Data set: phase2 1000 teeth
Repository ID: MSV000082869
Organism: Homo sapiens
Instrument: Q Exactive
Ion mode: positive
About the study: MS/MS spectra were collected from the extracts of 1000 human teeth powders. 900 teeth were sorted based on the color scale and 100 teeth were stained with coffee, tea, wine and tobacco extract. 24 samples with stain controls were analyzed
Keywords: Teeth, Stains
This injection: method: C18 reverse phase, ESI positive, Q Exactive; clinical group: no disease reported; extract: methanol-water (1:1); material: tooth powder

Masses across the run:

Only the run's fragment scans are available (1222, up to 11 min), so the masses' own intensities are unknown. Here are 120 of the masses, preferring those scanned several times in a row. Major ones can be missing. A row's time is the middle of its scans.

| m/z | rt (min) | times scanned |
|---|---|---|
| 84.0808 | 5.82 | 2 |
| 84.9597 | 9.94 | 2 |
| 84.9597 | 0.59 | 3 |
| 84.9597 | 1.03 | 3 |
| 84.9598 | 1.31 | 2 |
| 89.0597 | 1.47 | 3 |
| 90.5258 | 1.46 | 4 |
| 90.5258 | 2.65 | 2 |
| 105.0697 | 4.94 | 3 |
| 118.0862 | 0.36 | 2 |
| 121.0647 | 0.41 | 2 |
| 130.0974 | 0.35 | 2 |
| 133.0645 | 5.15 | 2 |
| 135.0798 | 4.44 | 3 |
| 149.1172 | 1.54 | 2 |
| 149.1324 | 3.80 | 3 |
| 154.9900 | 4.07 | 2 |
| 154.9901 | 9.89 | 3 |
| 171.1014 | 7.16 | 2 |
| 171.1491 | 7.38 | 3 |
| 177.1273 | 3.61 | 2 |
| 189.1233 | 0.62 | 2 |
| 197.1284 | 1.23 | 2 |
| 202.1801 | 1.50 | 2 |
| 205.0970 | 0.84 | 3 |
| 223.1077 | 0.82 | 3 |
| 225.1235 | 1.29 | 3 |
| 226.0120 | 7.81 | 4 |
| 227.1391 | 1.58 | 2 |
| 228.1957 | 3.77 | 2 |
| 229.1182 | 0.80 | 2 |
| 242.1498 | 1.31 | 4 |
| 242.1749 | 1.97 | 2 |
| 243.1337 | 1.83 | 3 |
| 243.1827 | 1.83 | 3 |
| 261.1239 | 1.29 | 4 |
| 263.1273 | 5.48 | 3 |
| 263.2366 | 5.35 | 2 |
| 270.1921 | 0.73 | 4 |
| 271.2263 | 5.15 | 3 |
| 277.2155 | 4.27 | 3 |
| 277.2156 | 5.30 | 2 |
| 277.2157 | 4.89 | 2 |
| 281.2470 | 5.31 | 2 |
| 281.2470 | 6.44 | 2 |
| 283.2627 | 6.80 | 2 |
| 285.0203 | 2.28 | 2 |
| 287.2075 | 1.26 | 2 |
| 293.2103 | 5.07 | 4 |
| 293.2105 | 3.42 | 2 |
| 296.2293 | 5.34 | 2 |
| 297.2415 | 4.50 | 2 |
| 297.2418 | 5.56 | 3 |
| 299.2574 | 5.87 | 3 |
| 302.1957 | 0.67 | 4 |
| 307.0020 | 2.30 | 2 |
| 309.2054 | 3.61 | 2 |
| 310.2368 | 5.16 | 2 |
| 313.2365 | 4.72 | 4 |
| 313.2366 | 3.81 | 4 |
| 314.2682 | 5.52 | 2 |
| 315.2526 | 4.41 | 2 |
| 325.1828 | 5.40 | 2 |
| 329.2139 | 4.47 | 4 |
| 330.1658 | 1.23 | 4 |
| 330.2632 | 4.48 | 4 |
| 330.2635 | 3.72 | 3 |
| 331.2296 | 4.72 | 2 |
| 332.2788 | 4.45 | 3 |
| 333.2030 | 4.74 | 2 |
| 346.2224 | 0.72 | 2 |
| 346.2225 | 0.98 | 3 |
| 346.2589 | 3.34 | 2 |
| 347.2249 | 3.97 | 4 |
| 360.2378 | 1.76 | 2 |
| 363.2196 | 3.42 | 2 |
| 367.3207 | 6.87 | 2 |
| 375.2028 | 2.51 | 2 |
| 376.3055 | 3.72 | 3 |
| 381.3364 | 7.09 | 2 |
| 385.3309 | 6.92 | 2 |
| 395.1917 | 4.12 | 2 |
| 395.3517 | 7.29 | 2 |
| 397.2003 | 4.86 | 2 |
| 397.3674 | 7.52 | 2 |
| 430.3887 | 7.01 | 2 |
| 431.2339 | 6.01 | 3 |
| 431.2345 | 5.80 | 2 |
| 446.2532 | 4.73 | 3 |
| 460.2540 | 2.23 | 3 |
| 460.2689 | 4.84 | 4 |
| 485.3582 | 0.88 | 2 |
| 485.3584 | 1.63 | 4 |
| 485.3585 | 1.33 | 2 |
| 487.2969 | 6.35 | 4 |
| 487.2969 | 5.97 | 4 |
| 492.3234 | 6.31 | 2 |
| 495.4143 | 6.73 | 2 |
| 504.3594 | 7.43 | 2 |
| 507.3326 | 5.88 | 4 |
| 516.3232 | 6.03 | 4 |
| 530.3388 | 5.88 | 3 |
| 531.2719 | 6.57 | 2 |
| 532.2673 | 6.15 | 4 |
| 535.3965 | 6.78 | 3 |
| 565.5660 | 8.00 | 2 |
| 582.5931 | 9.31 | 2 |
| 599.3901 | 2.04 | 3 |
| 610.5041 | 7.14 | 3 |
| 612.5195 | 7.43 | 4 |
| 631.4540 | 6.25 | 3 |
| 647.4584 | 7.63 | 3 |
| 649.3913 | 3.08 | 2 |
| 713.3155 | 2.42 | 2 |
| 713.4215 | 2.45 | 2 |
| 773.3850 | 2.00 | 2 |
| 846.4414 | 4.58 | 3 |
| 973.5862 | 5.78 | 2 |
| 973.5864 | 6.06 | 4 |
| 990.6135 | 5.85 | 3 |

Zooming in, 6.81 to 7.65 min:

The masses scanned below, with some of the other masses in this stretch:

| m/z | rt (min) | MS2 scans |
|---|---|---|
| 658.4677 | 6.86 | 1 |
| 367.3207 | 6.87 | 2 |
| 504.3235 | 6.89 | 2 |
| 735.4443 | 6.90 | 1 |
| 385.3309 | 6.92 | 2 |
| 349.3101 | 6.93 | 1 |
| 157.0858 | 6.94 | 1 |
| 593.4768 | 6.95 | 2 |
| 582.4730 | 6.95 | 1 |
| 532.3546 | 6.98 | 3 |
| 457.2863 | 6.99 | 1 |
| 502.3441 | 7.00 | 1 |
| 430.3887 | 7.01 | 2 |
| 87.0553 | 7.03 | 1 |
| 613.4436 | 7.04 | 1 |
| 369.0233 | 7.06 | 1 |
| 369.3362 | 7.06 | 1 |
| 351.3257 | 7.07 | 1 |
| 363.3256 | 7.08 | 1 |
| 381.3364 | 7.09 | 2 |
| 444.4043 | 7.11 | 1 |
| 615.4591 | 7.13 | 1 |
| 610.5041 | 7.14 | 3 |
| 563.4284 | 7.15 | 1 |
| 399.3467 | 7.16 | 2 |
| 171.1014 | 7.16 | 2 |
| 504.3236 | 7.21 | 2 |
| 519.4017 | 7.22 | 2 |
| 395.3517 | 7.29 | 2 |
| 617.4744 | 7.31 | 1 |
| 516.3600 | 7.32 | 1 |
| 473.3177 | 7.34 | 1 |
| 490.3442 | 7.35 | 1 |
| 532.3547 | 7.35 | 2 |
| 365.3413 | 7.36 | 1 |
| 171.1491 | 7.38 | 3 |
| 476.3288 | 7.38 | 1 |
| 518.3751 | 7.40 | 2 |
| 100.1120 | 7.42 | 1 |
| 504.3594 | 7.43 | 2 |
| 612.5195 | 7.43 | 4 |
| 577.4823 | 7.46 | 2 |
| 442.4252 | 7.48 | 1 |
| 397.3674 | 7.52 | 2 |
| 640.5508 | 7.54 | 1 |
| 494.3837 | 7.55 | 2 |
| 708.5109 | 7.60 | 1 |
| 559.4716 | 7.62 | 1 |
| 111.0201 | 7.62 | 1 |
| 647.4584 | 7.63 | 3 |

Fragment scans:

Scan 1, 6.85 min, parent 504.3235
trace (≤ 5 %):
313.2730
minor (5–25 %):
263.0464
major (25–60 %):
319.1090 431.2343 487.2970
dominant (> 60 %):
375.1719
[M+NH4]+ of C29H43O4P; best candidate, uncertain: CC(C)(C)c1cc2c(c(C(C)(C)C)c1)OP(=O)(O)Oc1c(cc(C(C)(C)C)cc1C(C)(C)C)C2.
Fragment ions: 263.0464 = C13H12O4P+; 319.1090 = C17H20O4P+ loss of C12H27N; 375.1719 = C21H28O4P+ loss of C8H19N; 431.2343 = C25H36O4P+ loss of C4H11N; 487.2970 = C29H44O4P+ loss of NH3
Ranked candidates for C29H43O4P [M+NH4]+: CC(C)(C)c1cc2c(c(C(C)(C)C)c1)OP(=O)(O)Oc1c(cc(C(C)(C)C)cc1C(C)(C)C)C2 (0.63); none of these (0.37)

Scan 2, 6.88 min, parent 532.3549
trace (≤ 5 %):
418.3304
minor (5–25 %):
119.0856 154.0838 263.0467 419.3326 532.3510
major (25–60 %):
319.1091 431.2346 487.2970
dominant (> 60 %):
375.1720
Best ion formula, uncertain: C31H48NO6+. The selected precursor is its M+2 isotope peak.

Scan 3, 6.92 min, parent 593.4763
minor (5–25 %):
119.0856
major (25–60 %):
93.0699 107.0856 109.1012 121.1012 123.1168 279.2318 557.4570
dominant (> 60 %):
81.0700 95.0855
Best ion formula, uncertain: C36H65O6+.
Fragment ions: 81.0700 = C6H9+; 93.0699 = C7H9+; 95.0855 = C7H11+; 107.0856 = C8H11+; 109.1012 = C8H13+; 119.0856 = C9H11+; 121.1012 = C9H13+; 123.1168 = C9H15+; 279.2318 = C18H31O2+; 557.4570 = C36H61O4+ loss of 2 H2O

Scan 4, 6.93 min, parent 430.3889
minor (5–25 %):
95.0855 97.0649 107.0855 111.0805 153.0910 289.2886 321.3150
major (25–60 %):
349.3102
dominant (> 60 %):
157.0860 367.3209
Likely formula C25H48O4 ([M+NH4]+, ion C25H52NO4+).
Fragment ions: 95.0855 = C7H11+; 97.0649 = C6H9O+; 107.0855 = C8H11+; 111.0805 = C7H11O+; 153.0910 = C9H13O2+; 157.0860 = C8H13O3+; 321.3150 = C22H41O+; 349.3102 = C23H41O2+; 367.3209 = C23H43O3+

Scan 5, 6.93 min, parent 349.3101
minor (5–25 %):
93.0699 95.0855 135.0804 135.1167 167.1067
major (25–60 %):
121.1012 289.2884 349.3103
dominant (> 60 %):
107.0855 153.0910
Ion formula C23H41O2+; adduct and structure open.
Fragment ions: 93.0699 = C7H9+; 95.0855 = C7H11+; 107.0855 = C8H11+; 121.1012 = C9H13+; 135.0804 = C9H11O+; 135.1167 = C10H15+; 153.0910 = C9H13O2+ loss of C14H28; 167.1067 = C10H15O2+ loss of C13H26; 289.2884 = C21H37+ loss of C2H4O2; 349.3103 = C23H41O2+ precursor

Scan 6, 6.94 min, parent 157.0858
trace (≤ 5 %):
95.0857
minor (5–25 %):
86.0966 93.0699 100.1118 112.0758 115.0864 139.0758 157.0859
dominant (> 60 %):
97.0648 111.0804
Likely formula C8H12O3 ([M+H]+, ion C8H13O3+).
Fragment ions: 93.0699 = C7H9+ loss of CH2O2 + H2O; 95.0857 = C7H11+ loss of CH2O3; 97.0648 = C6H9O+ loss of C2H4O2; 111.0804 = C7H11O+ loss of CH2O2; 139.0758 = C8H11O2+ loss of H2O; 157.0859 = C8H13O3+ precursor
Ranked candidates for C8H12O3 [M+H]+: 4-(3-oxobutyl)oxolan-2-one, CC(=O)CCC1COC(=O)C1 (0.11); 5-(3-oxobutyl)oxolan-2-one, CC(=O)CCC1CCC(=O)O1 (0.07); 5,5-dimethyl-3,3a,6,6a-tetrahydrofuro[3,2-b]furan-2-one, CC1(C)CC2OC(=O)CC2O1 (0.06); none of these (0.76)

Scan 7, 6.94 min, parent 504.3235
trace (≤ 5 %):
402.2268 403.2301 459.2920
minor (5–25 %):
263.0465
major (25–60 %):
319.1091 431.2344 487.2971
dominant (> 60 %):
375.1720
[M+NH4]+ of C29H43O4P; best candidate, uncertain: CC(C)(C)c1cc2c(c(C(C)(C)C)c1)OP(=O)(O)Oc1c(cc(C(C)(C)C)cc1C(C)(C)C)C2.
Fragment ions: 263.0465 = C13H12O4P+; 319.1091 = C17H20O4P+ loss of C12H27N; 375.1720 = C21H28O4P+ loss of C8H19N; 431.2344 = C25H36O4P+ loss of C4H11N; 487.2971 = C29H44O4P+ loss of NH3
Ranked candidates for C29H43O4P [M+NH4]+: CC(C)(C)c1cc2c(c(C(C)(C)C)c1)OP(=O)(O)Oc1c(cc(C(C)(C)C)cc1C(C)(C)C)C2 (0.63); none of these (0.37)

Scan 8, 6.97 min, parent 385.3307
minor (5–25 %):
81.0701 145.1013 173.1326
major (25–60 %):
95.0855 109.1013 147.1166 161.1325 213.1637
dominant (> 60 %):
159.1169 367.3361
Likely formula C23H44O4 ([M+H]+, ion C23H45O4+). A better scan would help confirm this.
Fragment ions: 81.0701 = C6H9+; 95.0855 = C7H11+; 109.1013 = C8H13+; 145.1013 = C11H13+; 147.1166 = C11H15+; 159.1169 = C12H15+; 161.1325 = C12H17+; 173.1326 = C13H17+

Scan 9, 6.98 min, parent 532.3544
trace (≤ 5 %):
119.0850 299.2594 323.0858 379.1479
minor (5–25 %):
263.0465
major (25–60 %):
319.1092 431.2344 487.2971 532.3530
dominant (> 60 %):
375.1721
Best ion formula, uncertain: C31H48NO6+. The selected precursor is its M+2 isotope peak.

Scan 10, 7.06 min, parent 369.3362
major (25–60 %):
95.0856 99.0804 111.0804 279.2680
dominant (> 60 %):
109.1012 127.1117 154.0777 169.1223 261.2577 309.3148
Best ion formula, uncertain: C23H45O3+.
Fragment ions: 95.0856 = C7H11+; 99.0804 = C6H11O+; 109.1012 = C8H13+; 111.0804 = C7H11O+; 127.1117 = C8H15O+; 169.1223 = C10H17O2+; 279.2680 = C19H35O+ loss of C4H10O2; 309.3148 = C21H41O+ loss of C2H4O2

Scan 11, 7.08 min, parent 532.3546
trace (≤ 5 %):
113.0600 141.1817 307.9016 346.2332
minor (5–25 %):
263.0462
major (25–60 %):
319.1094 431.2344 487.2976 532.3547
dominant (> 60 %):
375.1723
Losses from the precursor: C2H7N to 487.2976. Formula candidates: C31H51NO4P+, score 0.88. The first would be C31H50NO4P as [M+H]+. If C31H51NO4P+: fragment formulas: 487.2976 C29H44O4P+, 431.2344 C25H36O4P+, 375.1723 C21H28O4P+, 319.1094 C17H20O4P+, 263.0462 C13H12O4P+. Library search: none.

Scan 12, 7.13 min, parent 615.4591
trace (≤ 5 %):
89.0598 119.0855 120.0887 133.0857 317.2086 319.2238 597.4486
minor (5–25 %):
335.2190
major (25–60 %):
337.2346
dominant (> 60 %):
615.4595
Likely formula C36H64O6 ([M+Na]+, ion C36H64NaO6+).
Fragment ions: 119.0855 = C9H11+; 317.2086 = C18H30NaO3+; 335.2190 = C18H32NaO4+; 337.2346 = C18H34NaO4+; 597.4486 = C36H62NaO5+ loss of H2O; 615.4595 = C36H64NaO6+ precursor

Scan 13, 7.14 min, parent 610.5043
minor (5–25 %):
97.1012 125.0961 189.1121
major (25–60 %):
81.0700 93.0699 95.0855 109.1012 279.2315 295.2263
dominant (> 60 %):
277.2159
Appears at about the same time as scan 12, and together they fit one molecule, C36H64O6, as [M+Na]+ there and [M+NH4]+ here. The ion is then C36H68NO6+.
Fragment ions: 81.0700 = C6H9+; 93.0699 = C7H9+; 95.0855 = C7H11+; 97.1012 = C7H13+; 109.1012 = C8H13+; 125.0961 = C8H13O+; 189.1121 = C9H17O4+; 277.2159 = C18H29O2+; 279.2315 = C18H31O2+; 295.2263 = C18H31O3+

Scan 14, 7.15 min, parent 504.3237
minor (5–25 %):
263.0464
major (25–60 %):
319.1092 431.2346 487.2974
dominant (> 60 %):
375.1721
[M+NH4]+ of C29H43O4P; best candidate, uncertain: CC(C)(C)c1cc2c(c(C(C)(C)C)c1)OP(=O)(O)Oc1c(cc(C(C)(C)C)cc1C(C)(C)C)C2.
Fragment ions: 263.0464 = C13H12O4P+; 319.1092 = C17H20O4P+ loss of C12H27N; 375.1721 = C21H28O4P+ loss of C8H19N; 431.2346 = C25H36O4P+ loss of C4H11N; 487.2974 = C29H44O4P+ loss of NH3
Ranked candidates for C29H43O4P [M+NH4]+: CC(C)(C)c1cc2c(c(C(C)(C)C)c1)OP(=O)(O)Oc1c(cc(C(C)(C)C)cc1C(C)(C)C)C2 (0.63); none of these (0.37)

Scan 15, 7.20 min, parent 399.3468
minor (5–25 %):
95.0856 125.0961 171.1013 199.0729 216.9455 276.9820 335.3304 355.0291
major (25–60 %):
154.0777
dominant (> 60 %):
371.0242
Likely formula C24H46O4 ([M+H]+, ion C24H47O4+).

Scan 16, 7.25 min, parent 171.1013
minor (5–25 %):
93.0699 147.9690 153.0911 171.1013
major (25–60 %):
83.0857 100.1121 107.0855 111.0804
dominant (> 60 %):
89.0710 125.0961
Likely formula C9H14O3 ([M+H]+, ion C9H15O3+).
Fragment ions: 83.0857 = C6H11+ loss of C3H4O3; 93.0699 = C7H9+ loss of C2H6O3; 107.0855 = C8H11+ loss of CH2O2 + H2O; 111.0804 = C7H11O+ loss of C2H4O2; 125.0961 = C8H13O+ loss of CH2O2; 153.0911 = C9H13O2+ loss of H2O; 171.1013 = C9H15O3+ precursor

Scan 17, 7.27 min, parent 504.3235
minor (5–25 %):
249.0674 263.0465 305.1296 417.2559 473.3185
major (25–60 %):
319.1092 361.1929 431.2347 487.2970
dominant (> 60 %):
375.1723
[M+NH4]+ of C29H43O4P; best candidate, uncertain: CC(C)(C)c1cc2c(c(C(C)(C)C)c1)OP(=O)(O)Oc1c(cc(C(C)(C)C)cc1C(C)(C)C)C2. A better scan would help confirm this.
Fragment ions: 249.0674 = C13H14O3P+; 263.0465 = C13H12O4P+; 305.1296 = C17H22O3P+ loss of C12H25NO; 319.1092 = C17H20O4P+ loss of C12H27N; 361.1929 = C21H30O3P+ loss of C8H17NO; 375.1723 = C21H28O4P+ loss of C8H19N; 417.2559 = C25H38O3P+ loss of C4H9NO; 431.2347 = C25H36O4P+ loss of C4H11N; 487.2970 = C29H44O4P+ loss of NH3
Ranked candidates for C29H43O4P [M+NH4]+: CC(C)(C)c1cc2c(c(C(C)(C)C)c1)OP(=O)(O)Oc1c(cc(C(C)(C)C)cc1C(C)(C)C)C2 (0.57); none of these (0.43)

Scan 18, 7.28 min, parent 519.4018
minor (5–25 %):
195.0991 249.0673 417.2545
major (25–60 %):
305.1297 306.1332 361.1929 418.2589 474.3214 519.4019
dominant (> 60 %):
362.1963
Best ion formula, uncertain: C30H56NaO5+. Another ion of the same compound would help confirm this. Some main peaks are unassigned, so the spectrum may be mixed.

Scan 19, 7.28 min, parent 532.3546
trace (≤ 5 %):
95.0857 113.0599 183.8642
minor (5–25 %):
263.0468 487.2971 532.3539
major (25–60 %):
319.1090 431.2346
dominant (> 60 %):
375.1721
Losses from the precursor: C2H7N to 487.2971. Formula candidates: C31H51NO4P+, score 0.33. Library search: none.

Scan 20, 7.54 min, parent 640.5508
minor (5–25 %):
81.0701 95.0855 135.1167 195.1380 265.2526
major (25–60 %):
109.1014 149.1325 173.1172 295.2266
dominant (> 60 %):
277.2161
Best ion formula, uncertain: C38H74NO6+.
Fragment ions: 81.0701 = C6H9+; 95.0855 = C7H11+; 109.1014 = C8H13+; 135.1167 = C10H15+; 149.1325 = C11H17+; 173.1172 = C9H17O3+; 195.1380 = C12H19O2+; 265.2526 = C18H33O+; 277.2161 = C18H29O2+; 295.2266 = C18H31O3+

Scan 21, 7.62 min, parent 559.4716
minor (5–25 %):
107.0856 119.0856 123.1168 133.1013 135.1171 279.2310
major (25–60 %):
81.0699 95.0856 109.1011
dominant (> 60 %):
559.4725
Ion formula C36H63O4+; adduct and structure open. Likely class: Fatty Acyls.
Fragment ions: 81.0699 = C6H9+; 95.0856 = C7H11+; 107.0856 = C8H11+; 109.1011 = C8H13+; 119.0856 = C9H11+; 123.1168 = C9H15+; 133.1013 = C10H13+; 135.1171 = C10H15+; 279.2310 = C18H31O2+; 559.4725 = C36H63O4+ precursor

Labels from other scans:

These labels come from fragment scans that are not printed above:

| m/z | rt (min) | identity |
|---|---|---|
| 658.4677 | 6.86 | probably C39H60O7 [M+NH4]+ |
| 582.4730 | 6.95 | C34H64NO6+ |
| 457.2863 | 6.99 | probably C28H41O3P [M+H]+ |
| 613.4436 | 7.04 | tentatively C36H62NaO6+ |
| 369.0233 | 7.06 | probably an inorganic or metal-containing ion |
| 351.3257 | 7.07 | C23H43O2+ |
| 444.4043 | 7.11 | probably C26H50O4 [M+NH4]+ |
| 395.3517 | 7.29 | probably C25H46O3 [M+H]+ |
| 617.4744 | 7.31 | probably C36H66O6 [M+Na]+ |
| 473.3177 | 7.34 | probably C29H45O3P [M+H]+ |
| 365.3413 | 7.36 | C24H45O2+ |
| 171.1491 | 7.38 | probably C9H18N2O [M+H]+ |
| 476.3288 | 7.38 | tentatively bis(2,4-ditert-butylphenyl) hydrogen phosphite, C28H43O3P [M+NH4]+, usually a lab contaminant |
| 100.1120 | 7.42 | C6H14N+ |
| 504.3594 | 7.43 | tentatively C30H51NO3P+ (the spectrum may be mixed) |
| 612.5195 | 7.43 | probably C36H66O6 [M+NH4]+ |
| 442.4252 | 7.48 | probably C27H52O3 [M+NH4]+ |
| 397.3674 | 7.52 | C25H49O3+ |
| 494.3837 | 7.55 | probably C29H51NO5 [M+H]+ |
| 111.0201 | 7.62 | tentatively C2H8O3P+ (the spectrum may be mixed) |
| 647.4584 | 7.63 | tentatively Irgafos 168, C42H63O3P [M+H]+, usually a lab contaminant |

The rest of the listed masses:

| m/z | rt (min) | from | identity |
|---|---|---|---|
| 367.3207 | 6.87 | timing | probably [M+H-H2O]+ of the molecule that gives 385.3309 (C23H44O4) |
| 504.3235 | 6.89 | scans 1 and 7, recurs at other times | tentatively CC(C)(C)c1cc2c(c(C(C)(C)C)c1)OP(=O)(O)Oc1c(cc(C(C)(C)C)cc1C(C)(C)C)C2, C29H43O4P [M+NH4]+, usually a lab contaminant (perhaps background, or a peak's tail) |
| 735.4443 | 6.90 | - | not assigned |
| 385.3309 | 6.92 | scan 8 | probably C23H44O4 [M+H]+ |
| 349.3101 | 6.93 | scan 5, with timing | probably [M+H-2H2O]+ of the molecule that gives 385.3309 (C23H44O4) |
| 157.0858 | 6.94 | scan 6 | probably C8H12O3 [M+H]+ |
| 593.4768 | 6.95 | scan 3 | tentatively C36H65O6+ |
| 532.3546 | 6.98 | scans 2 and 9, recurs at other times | perhaps an isotope peak of C31H48NO6+ (perhaps background, or a peak's tail) |
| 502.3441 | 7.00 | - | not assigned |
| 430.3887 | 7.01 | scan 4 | probably C25H48O4 [M+NH4]+ |
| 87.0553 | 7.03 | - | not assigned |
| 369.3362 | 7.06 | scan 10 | tentatively C23H45O3+ |
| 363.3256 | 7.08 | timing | probably [M+H-2H2O]+ of the molecule that gives 399.3467 (C24H46O4) |
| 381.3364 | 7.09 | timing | probably [M+H-H2O]+ of the molecule that gives 399.3467 (C24H46O4) |
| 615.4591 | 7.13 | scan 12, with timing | probably [M+Na]+ of the molecule that gives 610.5041 (C36H64O6) |
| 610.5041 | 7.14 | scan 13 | probably C36H64O6 [M+NH4]+ |
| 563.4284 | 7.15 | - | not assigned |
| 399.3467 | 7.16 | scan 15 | probably C24H46O4 [M+H]+ |
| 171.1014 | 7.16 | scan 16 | probably C9H14O3 [M+H]+ |
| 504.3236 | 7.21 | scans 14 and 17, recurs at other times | tentatively CC(C)(C)c1cc2c(c(C(C)(C)C)c1)OP(=O)(O)Oc1c(cc(C(C)(C)C)cc1C(C)(C)C)C2, C29H43O4P [M+NH4]+, usually a lab contaminant (perhaps background, or a peak's tail) |
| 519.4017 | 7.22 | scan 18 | tentatively C30H56NaO5+ (the spectrum may be mixed) |
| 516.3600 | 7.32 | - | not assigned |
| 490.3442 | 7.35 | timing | probably [M+NH4]+ of the molecule that gives 473.3177 (C29H45O3P) |
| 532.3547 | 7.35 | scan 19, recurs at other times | not assigned (perhaps background, or a peak's tail) |
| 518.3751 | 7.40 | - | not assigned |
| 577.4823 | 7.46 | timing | probably [M+H-H2O]+ of the molecule that gives 612.5195 (C36H66O6) |
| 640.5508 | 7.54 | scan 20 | tentatively C38H74NO6+ |
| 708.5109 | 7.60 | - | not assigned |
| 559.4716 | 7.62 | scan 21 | C36H63O4+ |

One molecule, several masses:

- At 6.92 min, 3 masses probably come from one molecule, C23H44O4: 385.3309 [M+H]+, 367.3207 [M+H-H2O]+ and 349.3101 [M+H-2H2O]+.
- At 7.14 min, 2 masses probably come from one molecule, C36H64O6: 610.5041 [M+NH4]+ and 615.4591 [M+Na]+.
- At 7.16 min, 3 masses probably come from one molecule, C24H46O4: 399.3467 [M+H]+, 381.3364 [M+H-H2O]+ and 363.3256 [M+H-2H2O]+.
- At 7.34 min, 2 masses probably come from one molecule, C29H45O3P: 473.3177 [M+H]+ and 490.3442 [M+NH4]+.
- At 7.43 min, 2 masses probably come from one molecule, C36H66O6: 612.5195 [M+NH4]+ and 577.4823 [M+H-H2O]+.